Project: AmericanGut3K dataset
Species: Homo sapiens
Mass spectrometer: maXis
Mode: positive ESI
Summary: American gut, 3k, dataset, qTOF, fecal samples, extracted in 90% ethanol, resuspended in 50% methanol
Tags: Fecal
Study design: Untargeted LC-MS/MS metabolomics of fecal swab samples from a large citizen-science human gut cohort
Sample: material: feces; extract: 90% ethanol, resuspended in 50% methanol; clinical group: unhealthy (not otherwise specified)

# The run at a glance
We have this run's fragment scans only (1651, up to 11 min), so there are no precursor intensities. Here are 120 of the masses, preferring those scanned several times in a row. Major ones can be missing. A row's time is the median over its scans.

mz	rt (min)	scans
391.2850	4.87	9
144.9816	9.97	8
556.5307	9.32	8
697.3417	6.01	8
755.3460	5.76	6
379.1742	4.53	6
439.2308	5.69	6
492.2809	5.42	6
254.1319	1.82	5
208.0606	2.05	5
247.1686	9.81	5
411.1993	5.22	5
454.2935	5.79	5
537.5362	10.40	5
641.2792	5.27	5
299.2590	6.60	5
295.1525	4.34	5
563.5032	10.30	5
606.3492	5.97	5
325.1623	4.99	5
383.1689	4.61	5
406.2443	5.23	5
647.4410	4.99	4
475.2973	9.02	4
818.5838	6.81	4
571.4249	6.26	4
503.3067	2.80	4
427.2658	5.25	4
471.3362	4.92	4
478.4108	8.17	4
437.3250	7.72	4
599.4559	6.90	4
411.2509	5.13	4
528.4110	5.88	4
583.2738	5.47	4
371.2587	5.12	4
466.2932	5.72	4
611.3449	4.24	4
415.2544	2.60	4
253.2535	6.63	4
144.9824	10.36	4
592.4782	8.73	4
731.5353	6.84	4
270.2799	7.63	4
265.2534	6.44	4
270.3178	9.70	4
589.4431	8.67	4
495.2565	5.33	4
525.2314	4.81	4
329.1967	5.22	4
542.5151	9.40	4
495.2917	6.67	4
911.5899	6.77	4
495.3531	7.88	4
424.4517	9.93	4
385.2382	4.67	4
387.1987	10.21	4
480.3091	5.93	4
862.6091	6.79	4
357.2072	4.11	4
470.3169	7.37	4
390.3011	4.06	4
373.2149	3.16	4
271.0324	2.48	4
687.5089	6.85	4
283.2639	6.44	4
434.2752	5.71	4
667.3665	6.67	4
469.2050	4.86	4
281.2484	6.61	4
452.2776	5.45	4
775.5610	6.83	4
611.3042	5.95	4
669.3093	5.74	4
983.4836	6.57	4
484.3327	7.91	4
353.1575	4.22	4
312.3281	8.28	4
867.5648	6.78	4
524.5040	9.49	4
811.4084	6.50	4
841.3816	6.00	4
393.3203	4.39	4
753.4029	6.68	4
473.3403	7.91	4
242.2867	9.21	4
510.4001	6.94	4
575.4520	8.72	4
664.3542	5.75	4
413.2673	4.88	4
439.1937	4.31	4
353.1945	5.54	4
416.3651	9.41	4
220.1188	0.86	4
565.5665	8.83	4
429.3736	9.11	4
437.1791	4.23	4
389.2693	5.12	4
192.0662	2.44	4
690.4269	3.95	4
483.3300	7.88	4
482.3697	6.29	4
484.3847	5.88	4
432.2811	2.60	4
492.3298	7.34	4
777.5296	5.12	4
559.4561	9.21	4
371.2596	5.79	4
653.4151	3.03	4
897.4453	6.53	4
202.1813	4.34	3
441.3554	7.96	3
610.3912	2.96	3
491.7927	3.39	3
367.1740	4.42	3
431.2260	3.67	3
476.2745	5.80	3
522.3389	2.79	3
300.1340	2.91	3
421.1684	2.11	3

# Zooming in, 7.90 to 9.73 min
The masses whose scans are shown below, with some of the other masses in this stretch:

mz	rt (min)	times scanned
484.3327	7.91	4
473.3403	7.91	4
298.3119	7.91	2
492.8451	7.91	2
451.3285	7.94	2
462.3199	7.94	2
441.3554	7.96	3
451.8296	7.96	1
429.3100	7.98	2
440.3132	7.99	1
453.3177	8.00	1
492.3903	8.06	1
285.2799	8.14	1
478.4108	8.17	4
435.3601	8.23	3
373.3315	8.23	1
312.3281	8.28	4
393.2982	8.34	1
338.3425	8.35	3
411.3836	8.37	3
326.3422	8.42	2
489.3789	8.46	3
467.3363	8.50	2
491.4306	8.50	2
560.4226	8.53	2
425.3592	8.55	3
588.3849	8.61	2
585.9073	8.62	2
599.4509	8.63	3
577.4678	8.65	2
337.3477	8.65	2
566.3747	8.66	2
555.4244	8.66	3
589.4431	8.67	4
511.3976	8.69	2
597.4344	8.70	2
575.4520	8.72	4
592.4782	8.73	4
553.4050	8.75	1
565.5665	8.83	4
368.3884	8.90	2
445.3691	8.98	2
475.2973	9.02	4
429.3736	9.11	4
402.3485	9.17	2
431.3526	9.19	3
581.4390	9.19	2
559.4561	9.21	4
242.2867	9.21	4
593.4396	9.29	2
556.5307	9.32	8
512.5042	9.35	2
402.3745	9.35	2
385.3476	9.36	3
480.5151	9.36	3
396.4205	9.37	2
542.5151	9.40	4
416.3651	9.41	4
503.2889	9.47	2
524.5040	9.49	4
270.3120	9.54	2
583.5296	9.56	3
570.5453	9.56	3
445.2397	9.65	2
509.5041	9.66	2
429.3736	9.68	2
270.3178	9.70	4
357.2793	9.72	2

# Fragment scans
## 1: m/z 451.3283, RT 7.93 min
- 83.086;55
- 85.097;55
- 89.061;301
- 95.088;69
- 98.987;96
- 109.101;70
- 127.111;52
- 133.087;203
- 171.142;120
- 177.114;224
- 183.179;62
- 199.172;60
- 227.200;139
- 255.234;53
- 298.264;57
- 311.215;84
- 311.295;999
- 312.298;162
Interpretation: By mass alone: 109.101 C8H13+, 83.086 C6H11+.

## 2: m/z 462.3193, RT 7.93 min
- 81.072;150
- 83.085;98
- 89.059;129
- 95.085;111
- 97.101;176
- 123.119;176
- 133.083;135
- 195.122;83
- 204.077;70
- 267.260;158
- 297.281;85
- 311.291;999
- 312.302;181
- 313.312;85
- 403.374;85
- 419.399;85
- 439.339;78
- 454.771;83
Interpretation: Ion formula probably C27H44NO5+. A better scan would help confirm this. Much of the strong signal is not assigned to this ion.

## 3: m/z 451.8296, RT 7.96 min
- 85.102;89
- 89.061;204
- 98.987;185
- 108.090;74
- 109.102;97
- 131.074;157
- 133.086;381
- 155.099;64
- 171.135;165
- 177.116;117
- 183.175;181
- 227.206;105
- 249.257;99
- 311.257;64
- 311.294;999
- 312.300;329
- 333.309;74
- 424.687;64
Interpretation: By mass alone: 109.102 C8H13+, 85.102 C6H13+.

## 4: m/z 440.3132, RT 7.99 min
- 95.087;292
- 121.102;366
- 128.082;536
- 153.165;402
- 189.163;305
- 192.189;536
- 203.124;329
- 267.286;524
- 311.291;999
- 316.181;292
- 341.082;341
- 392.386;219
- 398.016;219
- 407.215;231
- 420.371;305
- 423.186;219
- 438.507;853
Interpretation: Ion formula probably C28H42NO3+. A better scan would help confirm this. Much of the strong signal is not assigned to this ion.

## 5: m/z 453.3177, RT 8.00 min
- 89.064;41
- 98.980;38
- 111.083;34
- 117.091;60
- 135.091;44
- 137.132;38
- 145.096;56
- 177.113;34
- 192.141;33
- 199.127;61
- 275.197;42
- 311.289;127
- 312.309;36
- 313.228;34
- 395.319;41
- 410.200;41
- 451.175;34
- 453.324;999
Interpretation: Ion formula probably C26H45O6+. A better scan would help confirm this.

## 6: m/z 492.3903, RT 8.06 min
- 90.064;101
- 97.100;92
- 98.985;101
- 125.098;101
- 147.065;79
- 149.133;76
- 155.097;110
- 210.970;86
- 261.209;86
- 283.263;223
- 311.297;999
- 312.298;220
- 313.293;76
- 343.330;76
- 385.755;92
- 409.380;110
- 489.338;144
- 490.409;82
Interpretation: [M+NH4]+ of C26H50O7; probably 2-[2-[2-(2-octadecanoyloxyethoxy)ethoxy]ethoxy]acetic acid, CCCCCCCCCCCCCCCCCC(=O)OCCOCCOCCOCC(=O)O or a near isomer. A better scan would help confirm this. Estimated probability 0.72.
Assigned peaks:
- 147.065 = C6H11O4+
- 149.133 = C11H17+
- 283.263 = C18H35O2+
- 311.297 = C20H39O2+

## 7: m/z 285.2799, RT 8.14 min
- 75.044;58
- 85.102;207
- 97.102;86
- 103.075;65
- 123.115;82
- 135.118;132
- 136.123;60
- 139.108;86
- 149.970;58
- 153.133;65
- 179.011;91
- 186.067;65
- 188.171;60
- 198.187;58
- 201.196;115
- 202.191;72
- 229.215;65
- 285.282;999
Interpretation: Ion formula probably C18H37O2+.

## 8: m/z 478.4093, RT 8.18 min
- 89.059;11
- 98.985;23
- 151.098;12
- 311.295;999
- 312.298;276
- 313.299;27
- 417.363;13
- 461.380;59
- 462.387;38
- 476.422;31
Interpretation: Composition C26H56NO6+; not identified further. Much of the strong signal is not assigned to this ion.

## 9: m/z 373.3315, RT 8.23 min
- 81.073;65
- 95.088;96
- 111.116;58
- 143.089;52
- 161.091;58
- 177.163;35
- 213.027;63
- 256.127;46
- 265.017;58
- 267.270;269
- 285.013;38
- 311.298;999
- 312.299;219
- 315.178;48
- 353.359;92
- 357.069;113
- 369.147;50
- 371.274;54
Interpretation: Composition C22H45O4+; not identified further. A better scan would help confirm this. Much of the strong signal is not assigned to this ion.

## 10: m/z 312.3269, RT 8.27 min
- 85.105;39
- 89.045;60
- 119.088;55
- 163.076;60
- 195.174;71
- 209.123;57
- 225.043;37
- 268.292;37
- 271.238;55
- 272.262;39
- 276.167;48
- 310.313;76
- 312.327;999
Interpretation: Ion formula probably C20H42NO+. A better scan would help confirm this.

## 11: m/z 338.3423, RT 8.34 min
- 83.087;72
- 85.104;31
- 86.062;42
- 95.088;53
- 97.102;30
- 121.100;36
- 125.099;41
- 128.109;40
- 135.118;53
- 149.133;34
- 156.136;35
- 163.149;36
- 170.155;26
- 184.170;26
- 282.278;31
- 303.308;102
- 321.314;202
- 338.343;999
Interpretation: A weak lead: FA 22:1 amide, C22H43NO, [M+H]+.

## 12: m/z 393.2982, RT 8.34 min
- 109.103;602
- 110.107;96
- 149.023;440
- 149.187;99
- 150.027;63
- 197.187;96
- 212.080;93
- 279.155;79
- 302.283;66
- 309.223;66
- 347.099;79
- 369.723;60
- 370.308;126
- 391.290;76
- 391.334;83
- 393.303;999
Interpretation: Ion formula probably C24H41O4+. A better scan would help confirm this.

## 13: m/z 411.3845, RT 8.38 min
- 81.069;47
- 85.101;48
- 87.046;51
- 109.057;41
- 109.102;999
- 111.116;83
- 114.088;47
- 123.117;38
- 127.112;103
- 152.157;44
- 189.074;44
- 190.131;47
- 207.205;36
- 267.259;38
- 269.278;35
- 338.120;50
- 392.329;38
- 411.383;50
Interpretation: Ion formula probably C26H51O3+. Estimated probability 0.83. Class: Fatty Acyls.
Assigned peaks:
- 85.101 = C6H13+
- 109.102 = C8H13+
- 127.112 = C8H15O+
- 411.383 = precursor

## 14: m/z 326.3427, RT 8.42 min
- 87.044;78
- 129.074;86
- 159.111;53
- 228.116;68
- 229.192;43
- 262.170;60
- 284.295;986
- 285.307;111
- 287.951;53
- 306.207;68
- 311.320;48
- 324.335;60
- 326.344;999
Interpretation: Ion formula probably C21H44NO+. Estimated probability 0.61.
Assigned peaks:
- 284.295 = C18H38NO+ (C3H6 lost)
- 326.344 = precursor
Structure candidates for C21H43NO [M+H]+, most likely first:
- N-propan-2-yloctadecanamide, CCCCCCCCCCCCCCCCCC(=O)NC(C)C, p=0.10
- 16-methyl-N-propan-2-ylheptadecanamide, CC(C)CCCCCCCCCCCCCCC(=O)NC(C)C, p=0.05
- something else, p=0.85

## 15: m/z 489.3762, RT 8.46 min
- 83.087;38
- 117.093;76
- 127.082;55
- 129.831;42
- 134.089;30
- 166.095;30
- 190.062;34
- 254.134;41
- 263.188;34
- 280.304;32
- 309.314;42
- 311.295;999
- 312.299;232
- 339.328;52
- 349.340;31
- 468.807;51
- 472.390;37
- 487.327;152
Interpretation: Composition C27H53O7+; not identified further. A better scan would help confirm this. Estimated probability 0.95.
Assigned peaks:
- 311.295 = C20H39O2+
- 339.328 = C22H43O2+

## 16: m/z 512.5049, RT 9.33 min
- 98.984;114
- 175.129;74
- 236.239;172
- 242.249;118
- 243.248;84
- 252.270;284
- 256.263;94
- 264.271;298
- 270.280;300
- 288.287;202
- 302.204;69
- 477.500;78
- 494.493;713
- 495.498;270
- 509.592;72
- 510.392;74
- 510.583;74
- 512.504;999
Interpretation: C32H66NO3+; most likely C32H65NO3 as [M+H]+. No structure assigned. Estimated probability 0.80.
Assigned peaks:
- 236.239 = C16H30N+
- 242.249 = C15H32NO+
- 252.270 = C17H34N+
- 264.271 = C18H34N+
- 270.280 = C17H36NO+
- 494.493 = C32H64NO2+ (H2O lost)
- 512.504 = precursor

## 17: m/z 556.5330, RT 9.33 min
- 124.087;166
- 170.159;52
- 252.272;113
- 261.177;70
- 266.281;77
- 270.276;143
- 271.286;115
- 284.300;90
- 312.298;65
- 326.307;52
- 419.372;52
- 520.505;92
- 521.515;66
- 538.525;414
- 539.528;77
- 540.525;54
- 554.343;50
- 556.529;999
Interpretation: Composition C34H70NO4+; not identified further. A better scan would help confirm this.

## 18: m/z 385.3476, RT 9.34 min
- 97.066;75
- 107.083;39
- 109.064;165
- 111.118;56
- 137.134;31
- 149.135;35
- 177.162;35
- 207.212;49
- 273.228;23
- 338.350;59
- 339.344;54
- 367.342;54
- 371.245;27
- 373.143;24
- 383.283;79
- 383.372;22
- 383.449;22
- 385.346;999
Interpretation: Ion formula probably C27H45O+.

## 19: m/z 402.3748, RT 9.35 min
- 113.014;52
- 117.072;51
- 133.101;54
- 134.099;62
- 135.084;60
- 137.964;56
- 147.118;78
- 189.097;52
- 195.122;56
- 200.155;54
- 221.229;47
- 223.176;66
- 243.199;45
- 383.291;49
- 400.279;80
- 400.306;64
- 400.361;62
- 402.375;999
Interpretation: Ion formula probably C27H48NO+. A better scan would help confirm this.

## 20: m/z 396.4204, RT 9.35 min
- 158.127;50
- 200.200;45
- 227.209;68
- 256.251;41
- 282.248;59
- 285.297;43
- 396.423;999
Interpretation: Ion formula probably C26H54NO+. A better scan would help confirm this.

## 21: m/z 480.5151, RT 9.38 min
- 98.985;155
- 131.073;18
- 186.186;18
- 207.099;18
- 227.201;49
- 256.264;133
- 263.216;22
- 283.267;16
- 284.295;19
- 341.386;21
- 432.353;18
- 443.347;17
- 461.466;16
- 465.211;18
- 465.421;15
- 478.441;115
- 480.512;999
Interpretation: Ion formula probably C32H66NO+. A better scan would help confirm this.

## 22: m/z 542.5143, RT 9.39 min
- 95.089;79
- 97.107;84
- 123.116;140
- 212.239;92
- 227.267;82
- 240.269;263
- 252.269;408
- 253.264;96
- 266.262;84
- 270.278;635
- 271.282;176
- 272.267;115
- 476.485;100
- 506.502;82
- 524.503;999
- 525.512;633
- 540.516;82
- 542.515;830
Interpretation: Likely the lipid Cer 33:0;O3 (C33H67NO4, [M+H]+). Estimated probability 0.75.
Assigned peaks:
- 123.116 = C9H15+
- 212.239 = C14H30N+
- 240.269 = C16H34N+
- 252.269 = C17H34N+
- 476.485 = C32H62NO+
- 524.503 = C33H66NO3+ (H2O lost)
- 542.515 = precursor

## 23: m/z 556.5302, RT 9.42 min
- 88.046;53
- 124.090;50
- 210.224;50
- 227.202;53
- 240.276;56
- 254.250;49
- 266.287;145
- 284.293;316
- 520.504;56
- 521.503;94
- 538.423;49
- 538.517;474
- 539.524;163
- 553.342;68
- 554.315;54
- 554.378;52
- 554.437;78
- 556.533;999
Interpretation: Composition C34H70NO4+; not identified further. A better scan would help confirm this.

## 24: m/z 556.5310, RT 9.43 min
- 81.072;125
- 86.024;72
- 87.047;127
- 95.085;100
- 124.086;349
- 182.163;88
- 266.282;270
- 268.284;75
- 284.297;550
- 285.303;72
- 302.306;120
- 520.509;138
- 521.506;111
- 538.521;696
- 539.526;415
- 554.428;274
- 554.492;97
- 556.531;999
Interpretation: A weak lead: Cer 34:0;O3, C34H69NO4, [M+H]+.

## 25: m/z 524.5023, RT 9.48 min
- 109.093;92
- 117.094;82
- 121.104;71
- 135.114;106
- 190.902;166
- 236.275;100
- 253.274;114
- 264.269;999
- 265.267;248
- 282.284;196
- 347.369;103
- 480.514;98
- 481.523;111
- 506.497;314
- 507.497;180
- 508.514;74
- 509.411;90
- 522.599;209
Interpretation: C33H66NO3+; most likely C33H65NO3 as [M+H]+. No structure assigned.

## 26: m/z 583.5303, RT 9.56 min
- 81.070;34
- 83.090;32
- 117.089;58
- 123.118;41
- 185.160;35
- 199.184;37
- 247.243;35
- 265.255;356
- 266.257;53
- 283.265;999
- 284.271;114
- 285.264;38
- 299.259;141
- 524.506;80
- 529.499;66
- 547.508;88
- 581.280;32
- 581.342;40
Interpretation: C36H71O5+; most likely C36H70O5 as [M+H]+. No structure assigned. Estimated probability 0.79.
Assigned peaks:
- 123.118 = C9H15+
- 265.255 = C18H33O+
- 283.265 = C18H35O2+
- 299.259 = C18H35O3+
- 529.499 = C36H65O2+ (3 H2O lost)
- 547.508 = C36H67O3+ (2 H2O lost)
Structure candidates for C36H70O5 [M+H]+, most likely first:
- 12-(12-hydroxyoctadecanoyloxy)octadecanoic acid, CCCCCCC(O)CCCCCCCCCCC(=O)OC(CCCCCC)CCCCCCCCCCC(=O)O, p=0.16
- 12-(7-hydroxyoctadecanoyloxy)octadecanoic acid, CCCCCCCCCCCC(O)CCCCCC(=O)OC(CCCCCC)CCCCCCCCCCC(=O)O, p=0.10
- something else, p=0.74

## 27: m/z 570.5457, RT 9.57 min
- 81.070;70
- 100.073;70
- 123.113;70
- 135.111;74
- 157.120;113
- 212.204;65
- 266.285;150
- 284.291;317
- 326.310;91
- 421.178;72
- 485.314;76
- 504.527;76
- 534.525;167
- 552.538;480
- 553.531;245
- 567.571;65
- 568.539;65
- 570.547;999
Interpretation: C35H72NO4+; most likely C35H71NO4 as [M+H]+. No structure assigned.

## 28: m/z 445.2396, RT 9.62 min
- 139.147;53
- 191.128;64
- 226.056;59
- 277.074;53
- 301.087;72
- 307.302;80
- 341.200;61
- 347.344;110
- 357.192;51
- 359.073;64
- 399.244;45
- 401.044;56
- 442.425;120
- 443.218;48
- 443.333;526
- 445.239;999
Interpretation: Ion formula probably C27H30FN4O+. A better scan would help confirm this.

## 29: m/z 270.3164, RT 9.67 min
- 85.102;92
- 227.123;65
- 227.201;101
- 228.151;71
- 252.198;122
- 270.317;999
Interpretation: Ion formula probably C18H40N+.

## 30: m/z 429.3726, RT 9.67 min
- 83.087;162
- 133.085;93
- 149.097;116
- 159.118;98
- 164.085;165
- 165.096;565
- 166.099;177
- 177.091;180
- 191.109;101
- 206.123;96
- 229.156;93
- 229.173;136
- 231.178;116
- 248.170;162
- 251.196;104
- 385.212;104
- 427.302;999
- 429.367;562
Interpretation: By mass alone: 159.118 C12H15+, 149.097 C10H13O+, 83.087 C6H11+.

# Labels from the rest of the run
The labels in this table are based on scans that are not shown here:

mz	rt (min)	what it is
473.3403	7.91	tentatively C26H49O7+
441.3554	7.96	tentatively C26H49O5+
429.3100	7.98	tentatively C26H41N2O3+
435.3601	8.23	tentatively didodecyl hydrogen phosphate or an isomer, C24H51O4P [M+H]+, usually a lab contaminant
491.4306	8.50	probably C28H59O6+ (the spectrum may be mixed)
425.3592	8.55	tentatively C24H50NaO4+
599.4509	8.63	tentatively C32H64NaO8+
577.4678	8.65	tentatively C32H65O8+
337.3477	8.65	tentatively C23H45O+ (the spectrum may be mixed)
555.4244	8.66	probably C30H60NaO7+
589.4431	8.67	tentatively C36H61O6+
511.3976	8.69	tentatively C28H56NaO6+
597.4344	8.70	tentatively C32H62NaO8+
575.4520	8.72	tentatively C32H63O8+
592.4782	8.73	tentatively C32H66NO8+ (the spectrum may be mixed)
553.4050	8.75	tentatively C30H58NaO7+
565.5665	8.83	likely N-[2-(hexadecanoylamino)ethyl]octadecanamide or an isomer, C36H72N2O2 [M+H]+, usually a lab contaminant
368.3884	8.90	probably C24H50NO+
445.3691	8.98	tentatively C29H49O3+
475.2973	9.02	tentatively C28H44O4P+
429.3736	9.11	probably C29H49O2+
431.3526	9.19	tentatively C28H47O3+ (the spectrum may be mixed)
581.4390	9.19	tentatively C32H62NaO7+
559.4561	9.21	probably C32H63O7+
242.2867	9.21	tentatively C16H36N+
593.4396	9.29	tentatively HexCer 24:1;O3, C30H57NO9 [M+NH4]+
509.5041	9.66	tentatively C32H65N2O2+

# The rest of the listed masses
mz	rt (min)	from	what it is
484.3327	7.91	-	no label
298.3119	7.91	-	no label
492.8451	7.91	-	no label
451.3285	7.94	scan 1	no label
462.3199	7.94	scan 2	tentatively C27H44NO5+ (the spectrum may be mixed)
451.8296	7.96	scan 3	no label
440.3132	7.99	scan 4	tentatively C28H42NO3+ (the spectrum may be mixed)
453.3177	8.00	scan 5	tentatively C26H45O6+
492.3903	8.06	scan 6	likely 2-[2-[2-(2-octadecanoyloxyethoxy)ethoxy]ethoxy]acetic acid or an isomer, C26H50O7 [M+NH4]+, usually a lab contaminant
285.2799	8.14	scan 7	tentatively C18H37O2+
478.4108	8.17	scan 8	probably C26H56NO6+ (the spectrum may be mixed)
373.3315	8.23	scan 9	probably C22H45O4+ (the spectrum may be mixed)
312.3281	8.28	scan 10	tentatively C20H42NO+
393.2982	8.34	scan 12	tentatively C24H41O4+
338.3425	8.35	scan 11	tentatively FA 22:1 amide, C22H43NO [M+H]+, usually a lab contaminant
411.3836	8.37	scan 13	tentatively C26H51O3+
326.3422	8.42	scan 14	tentatively C21H44NO+
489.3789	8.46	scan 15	probably C27H53O7+
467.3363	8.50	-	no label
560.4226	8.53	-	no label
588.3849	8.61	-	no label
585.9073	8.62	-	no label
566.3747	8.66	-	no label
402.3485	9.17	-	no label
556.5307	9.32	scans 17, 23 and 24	tentatively Cer 34:0;O3, C34H69NO4 [M+H]+
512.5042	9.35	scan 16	probably C32H65NO3 [M+H]+
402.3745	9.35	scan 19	tentatively C27H48NO+
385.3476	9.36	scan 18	tentatively C27H45O+
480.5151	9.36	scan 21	tentatively C32H66NO+
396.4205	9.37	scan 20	tentatively C26H54NO+
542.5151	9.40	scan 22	likely Cer 33:0;O3, C33H67NO4 [M+H]+
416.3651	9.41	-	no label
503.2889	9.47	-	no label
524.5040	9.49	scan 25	probably C33H65NO3 [M+H]+
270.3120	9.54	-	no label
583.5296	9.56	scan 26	probably C36H70O5 [M+H]+
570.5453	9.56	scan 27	probably C35H71NO4 [M+H]+
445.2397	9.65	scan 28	tentatively C27H30FN4O+
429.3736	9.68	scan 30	no label
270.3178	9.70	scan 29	tentatively C18H40N+
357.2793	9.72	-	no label